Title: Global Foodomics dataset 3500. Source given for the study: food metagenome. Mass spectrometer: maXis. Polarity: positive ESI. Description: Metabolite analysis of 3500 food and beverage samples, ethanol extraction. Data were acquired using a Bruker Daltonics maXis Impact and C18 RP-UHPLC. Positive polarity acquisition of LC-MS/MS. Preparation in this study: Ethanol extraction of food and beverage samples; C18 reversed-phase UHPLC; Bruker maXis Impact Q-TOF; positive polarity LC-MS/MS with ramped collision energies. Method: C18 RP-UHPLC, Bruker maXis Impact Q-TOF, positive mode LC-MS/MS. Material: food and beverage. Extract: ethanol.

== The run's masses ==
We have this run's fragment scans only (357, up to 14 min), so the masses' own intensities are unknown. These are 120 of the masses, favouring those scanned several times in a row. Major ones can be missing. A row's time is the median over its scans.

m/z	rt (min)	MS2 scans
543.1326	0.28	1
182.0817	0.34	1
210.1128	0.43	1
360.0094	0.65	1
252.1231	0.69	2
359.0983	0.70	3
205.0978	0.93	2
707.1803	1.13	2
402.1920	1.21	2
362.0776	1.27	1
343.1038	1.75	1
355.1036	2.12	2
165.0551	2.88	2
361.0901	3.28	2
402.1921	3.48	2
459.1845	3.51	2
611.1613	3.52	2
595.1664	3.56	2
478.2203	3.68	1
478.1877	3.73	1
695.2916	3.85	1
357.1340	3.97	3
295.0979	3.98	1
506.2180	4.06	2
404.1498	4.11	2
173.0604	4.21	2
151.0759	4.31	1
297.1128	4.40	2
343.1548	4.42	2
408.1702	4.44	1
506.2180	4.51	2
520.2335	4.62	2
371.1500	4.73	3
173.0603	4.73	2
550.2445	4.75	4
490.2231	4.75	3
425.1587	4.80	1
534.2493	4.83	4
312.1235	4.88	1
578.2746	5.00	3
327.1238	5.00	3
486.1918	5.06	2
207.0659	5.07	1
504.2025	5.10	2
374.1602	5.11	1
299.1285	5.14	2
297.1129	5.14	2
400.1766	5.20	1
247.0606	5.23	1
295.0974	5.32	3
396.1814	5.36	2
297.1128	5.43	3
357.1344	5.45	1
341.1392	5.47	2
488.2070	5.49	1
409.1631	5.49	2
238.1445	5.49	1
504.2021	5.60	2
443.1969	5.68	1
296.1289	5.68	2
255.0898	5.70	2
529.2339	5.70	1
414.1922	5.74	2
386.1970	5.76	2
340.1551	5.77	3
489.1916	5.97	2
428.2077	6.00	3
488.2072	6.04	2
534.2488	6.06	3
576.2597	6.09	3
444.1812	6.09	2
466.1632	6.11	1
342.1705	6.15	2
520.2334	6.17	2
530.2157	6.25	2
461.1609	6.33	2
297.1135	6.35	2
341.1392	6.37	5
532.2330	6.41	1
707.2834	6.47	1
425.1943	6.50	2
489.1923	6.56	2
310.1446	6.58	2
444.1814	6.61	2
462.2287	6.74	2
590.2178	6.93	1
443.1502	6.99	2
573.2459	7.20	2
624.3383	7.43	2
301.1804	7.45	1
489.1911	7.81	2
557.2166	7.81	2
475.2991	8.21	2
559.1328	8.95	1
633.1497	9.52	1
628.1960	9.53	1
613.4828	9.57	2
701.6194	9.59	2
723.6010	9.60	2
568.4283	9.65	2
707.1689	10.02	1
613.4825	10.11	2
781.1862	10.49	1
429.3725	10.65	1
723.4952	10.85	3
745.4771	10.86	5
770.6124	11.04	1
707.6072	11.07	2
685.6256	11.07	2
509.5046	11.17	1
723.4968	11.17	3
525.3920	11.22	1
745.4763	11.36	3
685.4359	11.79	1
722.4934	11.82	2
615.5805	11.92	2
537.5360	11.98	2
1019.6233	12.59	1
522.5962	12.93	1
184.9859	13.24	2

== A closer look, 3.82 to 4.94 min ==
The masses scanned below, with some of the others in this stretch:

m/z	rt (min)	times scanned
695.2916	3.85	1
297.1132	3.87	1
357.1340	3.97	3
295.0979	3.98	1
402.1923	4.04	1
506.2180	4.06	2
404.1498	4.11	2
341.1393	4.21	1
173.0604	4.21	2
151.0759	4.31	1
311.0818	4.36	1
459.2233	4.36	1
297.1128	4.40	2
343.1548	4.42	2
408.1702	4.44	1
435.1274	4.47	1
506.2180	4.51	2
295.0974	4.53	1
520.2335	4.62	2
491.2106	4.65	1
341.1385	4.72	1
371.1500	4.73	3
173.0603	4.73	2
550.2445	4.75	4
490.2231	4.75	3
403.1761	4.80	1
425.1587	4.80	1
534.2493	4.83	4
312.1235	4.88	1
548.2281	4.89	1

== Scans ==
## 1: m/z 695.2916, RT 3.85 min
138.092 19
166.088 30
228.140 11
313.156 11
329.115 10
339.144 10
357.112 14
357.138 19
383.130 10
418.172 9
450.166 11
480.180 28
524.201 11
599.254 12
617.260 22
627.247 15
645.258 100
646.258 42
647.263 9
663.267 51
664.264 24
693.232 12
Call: Neutral losses: CH4O to 663.267. Fragments with one fitting formula: 138.092 C8H12NO+.

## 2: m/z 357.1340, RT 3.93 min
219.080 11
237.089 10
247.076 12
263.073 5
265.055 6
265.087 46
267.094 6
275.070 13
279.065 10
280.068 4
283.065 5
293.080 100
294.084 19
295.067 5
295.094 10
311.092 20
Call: Neutral losses: C2H6O to 311.092. Assigned product ions: 311.092 C18H15O5+, 265.087 C17H13O3+. Likely formula C20H20O6 ([M+H]+, ion C20H21O6+).

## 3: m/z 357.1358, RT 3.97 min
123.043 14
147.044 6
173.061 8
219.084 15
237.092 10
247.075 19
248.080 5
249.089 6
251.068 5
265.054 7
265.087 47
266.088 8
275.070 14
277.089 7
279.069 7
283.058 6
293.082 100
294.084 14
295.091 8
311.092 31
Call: Assigned product ions: 293.082 C18H13O4+, 265.087 C17H13O3+. Likely formula C20H20O6 ([M+H]+, ion C20H21O6+).

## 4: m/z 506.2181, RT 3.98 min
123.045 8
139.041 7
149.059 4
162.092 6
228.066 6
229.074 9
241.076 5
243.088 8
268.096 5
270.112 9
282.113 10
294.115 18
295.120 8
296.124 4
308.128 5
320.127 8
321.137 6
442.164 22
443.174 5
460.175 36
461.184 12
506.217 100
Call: Assigned ions: 294.115 C18H16NO3+, 282.113 C17H16NO3+, 228.066 C13H10NO3+, 123.045 C7H7O2+. Tentative composition C29H32NO7+.

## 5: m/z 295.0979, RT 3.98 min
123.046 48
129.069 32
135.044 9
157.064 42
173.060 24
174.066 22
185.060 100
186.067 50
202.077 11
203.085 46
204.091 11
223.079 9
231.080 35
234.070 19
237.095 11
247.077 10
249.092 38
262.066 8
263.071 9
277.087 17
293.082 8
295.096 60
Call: Neutral losses: H2O to 277.087, CH2O2 to 249.092.

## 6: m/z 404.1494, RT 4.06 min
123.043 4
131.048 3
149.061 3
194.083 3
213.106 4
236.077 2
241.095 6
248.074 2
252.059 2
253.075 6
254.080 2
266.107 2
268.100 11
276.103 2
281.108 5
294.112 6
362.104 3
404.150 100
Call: Tentative composition C24H22NO5+. A better scan would help confirm this.

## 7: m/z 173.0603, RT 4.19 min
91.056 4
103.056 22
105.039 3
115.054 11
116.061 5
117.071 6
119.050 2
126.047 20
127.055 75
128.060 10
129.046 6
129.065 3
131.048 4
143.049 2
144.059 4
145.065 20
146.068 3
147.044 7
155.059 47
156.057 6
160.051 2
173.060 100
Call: Neutral losses: CO to 145.065, CH2O2 to 127.055. Tentative composition C11H9O2+. This spectrum alone may not be enough to confirm it.

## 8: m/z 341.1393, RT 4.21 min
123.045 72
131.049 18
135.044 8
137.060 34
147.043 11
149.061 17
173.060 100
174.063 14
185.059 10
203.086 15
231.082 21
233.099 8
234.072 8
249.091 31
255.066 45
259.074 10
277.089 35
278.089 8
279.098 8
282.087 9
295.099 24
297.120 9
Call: Fragments: 255.066 C15H11O4+, 173.060 C11H9O2+, 137.060 C8H9O2+, 123.045 C7H7O2+. Ion formula C20H21O5+; adduct and structure open.

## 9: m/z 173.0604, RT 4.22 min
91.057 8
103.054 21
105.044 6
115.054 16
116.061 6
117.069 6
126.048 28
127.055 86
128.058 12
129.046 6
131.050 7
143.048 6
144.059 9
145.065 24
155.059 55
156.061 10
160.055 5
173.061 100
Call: Neutral losses: CO to 145.065, CH2O2 to 127.055. Tentative composition C11H9O2+. This spectrum alone may not be enough to confirm it.

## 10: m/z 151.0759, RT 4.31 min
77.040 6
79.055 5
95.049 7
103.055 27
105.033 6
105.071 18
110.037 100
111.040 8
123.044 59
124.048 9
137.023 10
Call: Peaks explained: 123.044 C7H7O2+, 103.055 C8H7+. Ion formula C9H11O2+; adduct and structure open. Class: Phenols.

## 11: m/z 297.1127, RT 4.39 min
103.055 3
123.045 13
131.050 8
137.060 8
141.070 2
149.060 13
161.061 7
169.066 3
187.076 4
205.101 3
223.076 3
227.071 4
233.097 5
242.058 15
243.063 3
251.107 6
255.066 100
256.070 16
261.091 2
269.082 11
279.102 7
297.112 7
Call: Fragments: 269.082 C16H13O4+, 255.066 C15H11O4+, 149.060 C9H9O2+, 137.060 C8H9O2+, 131.050 C9H7O+, 123.045 C7H7O2+. Ion formula C18H17O4+; adduct and structure open.

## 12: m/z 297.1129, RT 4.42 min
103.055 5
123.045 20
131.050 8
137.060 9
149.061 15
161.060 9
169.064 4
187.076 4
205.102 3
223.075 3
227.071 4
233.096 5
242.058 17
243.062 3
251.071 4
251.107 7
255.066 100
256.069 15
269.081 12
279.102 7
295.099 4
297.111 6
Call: Ion formula C18H17O4+; adduct and structure open.

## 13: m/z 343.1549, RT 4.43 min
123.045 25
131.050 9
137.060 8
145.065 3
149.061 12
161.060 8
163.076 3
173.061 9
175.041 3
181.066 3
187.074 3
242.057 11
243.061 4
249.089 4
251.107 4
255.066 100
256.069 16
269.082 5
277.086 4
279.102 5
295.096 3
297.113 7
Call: Tentative composition C20H23O5+.

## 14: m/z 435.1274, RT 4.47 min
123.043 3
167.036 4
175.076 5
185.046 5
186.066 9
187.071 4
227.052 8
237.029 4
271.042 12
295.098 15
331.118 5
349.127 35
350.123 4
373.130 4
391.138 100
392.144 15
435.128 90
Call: Assigned ions: 391.138 C18H24NaO8+, 349.127 C16H22NaO7+, 295.098 C18H15O4+, 175.076 C11H11O2+. Likely formula C19H24O10 ([M+Na]+, ion C19H24NaO10+).
Possible structures for C19H24O10 [M+Na]+ (probability):
- 0.45 C=CCc1ccc(OC2OC(COC(=O)CC(=O)O)C(O)C(O)C2O)c(OC)c1
- 0.55 other

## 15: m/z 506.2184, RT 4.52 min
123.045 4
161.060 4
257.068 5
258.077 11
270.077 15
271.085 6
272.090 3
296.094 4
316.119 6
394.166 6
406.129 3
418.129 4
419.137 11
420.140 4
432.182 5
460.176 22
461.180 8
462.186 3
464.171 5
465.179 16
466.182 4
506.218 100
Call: Neutral losses: C3H6 to 464.171, C2H6O to 460.176. Assigned ions: 460.176 C27H26NO6+, 270.077 C15H12NO4+. Likely formula C29H31NO7 ([M+H]+, ion C29H32NO7+).

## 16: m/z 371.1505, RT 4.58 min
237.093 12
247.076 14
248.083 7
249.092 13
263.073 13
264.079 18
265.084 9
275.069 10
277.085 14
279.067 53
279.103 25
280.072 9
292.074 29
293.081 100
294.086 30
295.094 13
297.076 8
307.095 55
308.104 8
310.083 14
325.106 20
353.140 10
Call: Fragment formulas: 353.140 C21H21O5+, 297.076 C17H13O5+, 293.081 C18H13O4+, 279.103 C18H15O3+, 249.092 C17H13O2+. Likely formula C21H22O6 ([M+H]+, ion C21H23O6+).

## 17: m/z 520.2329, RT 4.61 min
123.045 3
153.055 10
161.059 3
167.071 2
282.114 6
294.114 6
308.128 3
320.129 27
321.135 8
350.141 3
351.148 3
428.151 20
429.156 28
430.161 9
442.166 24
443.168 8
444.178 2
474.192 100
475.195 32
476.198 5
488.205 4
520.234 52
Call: Fragment formulas: 474.192 C28H28NO6+, 442.166 C27H24NO5+, 320.129 C20H18NO3+, 153.055 C8H9O3+. Likely formula C30H33NO7 ([M+H]+, ion C30H34NO7+).
Possible structures for C30H33NO7 [M+H]+ (probability):
- 0.11 CCOC1c2c(cc3c4c2CCc2c(OC)cc(O)c(c2-4)CN3C)OCC1c1cc(OC)c(O)c(OC)c1 (in silico)
- 0.04 CCOCC1c2c(cc3c4c2CCc2c(OC)cc(O)c(c2-4)CN3)OCC1c1cc(OC)c(O)c(OC)c1 (in silico)
- 0.85 other

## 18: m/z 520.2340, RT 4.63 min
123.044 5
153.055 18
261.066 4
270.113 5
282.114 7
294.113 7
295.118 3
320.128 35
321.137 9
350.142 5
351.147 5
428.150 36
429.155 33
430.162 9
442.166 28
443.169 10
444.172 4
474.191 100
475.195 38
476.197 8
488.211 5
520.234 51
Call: Likely formula C30H33NO7 ([M+H]+, ion C30H34NO7+).
Possible structures for C30H33NO7 [M+H]+ (probability):
- 0.11 CCOC1c2c(cc3c4c2CCc2c(OC)cc(O)c(c2-4)CN3C)OCC1c1cc(OC)c(O)c(OC)c1 (in silico)
- 0.04 CCOCC1c2c(cc3c4c2CCc2c(OC)cc(O)c(c2-4)CN3)OCC1c1cc(OC)c(O)c(OC)c1 (in silico)
- 0.85 other

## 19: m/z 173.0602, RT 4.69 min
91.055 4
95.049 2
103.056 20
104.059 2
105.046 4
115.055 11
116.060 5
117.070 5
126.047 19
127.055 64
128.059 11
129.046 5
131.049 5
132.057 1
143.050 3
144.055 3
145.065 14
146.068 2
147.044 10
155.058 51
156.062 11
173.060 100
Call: Ion formula C11H9O2+; adduct and structure open.

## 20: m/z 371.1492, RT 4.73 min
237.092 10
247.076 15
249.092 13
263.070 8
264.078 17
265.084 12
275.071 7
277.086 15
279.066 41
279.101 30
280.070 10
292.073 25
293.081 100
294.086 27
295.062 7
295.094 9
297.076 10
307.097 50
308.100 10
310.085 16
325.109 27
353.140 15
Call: Assigned product ions: 325.109 C19H17O5+, 307.097 C19H15O4+, 293.081 C18H13O4+. Likely formula C21H22O6 ([M+H]+, ion C21H23O6+).

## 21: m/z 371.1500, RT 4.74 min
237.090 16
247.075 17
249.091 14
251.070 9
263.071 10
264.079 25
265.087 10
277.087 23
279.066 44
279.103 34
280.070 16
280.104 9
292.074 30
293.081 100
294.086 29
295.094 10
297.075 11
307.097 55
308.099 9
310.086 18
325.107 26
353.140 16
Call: Assigned product ions: 325.107 C19H17O5+, 307.097 C19H15O4+, 293.081 C18H13O4+, 279.103 C18H15O3+. Likely formula C21H22O6 ([M+H]+, ion C21H23O6+).

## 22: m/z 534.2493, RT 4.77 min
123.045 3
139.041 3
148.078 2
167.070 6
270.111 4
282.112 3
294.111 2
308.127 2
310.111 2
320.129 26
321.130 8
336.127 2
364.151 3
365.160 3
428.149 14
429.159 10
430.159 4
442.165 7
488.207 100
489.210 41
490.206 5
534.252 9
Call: Neutral losses: C2H6O to 488.207. Likely formula C31H35NO7 ([M+H]+, ion C31H36NO7+).

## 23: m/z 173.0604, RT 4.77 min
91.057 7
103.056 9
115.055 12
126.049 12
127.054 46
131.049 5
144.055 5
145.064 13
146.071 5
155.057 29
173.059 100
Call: Neutral losses: C2H2O to 131.049, CH2O2 to 127.054. Tentative composition C11H9O2+. Possibly formed in the source.

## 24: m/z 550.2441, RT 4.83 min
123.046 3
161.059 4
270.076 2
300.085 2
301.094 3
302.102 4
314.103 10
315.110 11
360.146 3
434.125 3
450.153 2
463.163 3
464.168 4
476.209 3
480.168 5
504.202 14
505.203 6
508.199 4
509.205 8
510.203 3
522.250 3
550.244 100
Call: Neutral losses: CO to 522.250, C3H6 to 508.199, C2H6O to 504.202.

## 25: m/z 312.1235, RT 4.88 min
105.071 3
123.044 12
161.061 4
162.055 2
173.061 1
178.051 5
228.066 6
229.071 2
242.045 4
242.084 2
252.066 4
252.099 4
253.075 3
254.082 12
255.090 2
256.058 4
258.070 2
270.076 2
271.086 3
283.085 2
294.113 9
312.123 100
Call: Peaks explained: 294.113 C18H16NO3+, 254.082 C15H12NO3+, 228.066 C13H10NO3+, 123.044 C7H7O2+. Tentative composition C18H18NO4+.

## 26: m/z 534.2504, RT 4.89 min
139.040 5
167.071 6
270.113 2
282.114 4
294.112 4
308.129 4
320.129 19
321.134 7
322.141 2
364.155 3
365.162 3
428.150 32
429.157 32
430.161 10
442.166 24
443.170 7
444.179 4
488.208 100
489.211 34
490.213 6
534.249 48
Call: Neutral losses: C2H6O to 488.208. Fragments: 488.208 C29H30NO6+, 320.129 C20H18NO3+, 167.071 C9H11O3+. Likely formula C31H35NO7 ([M+H]+, ion C31H36NO7+).

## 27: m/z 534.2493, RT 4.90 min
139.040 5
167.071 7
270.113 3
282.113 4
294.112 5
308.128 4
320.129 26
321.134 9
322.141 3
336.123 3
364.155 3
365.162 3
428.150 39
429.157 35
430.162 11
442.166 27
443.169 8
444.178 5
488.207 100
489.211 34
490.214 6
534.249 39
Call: Neutral losses: C2H6O to 488.207. Peaks explained: 488.207 C29H30NO6+, 320.129 C20H18NO3+, 308.128 C19H18NO3+, 294.112 C18H16NO3+, 167.071 C9H11O3+, 139.040 C7H7O3+. Likely formula C31H35NO7 ([M+H]+, ion C31H36NO7+).

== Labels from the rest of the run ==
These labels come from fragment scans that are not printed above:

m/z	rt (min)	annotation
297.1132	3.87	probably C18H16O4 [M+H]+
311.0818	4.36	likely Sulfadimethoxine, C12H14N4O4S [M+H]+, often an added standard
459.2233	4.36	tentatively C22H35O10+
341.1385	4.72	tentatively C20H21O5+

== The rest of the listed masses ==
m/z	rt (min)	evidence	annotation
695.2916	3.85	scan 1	unlabelled
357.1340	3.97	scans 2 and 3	probably C20H20O6 [M+H]+
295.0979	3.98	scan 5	unlabelled
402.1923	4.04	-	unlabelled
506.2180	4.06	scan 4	tentatively C29H32NO7+
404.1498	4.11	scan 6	tentatively C24H22NO5+
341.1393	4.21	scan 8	C20H21O5+
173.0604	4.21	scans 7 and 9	tentatively C11H9O2+
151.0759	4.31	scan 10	C9H11O2+
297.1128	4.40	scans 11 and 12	C18H17O4+
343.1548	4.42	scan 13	tentatively C20H23O5+
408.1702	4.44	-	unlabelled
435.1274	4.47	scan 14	probably C19H24O10 [M+Na]+
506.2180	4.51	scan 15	probably C29H31NO7 [M+H]+
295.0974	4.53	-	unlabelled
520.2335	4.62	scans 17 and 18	probably C30H33NO7 [M+H]+
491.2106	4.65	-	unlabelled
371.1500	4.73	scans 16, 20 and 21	probably C21H22O6 [M+H]+
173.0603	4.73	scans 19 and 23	C11H9O2+
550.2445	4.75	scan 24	unlabelled
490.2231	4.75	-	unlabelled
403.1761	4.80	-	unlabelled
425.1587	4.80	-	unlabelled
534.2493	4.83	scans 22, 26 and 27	probably C31H35NO7 [M+H]+
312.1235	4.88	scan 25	tentatively C18H18NO4+
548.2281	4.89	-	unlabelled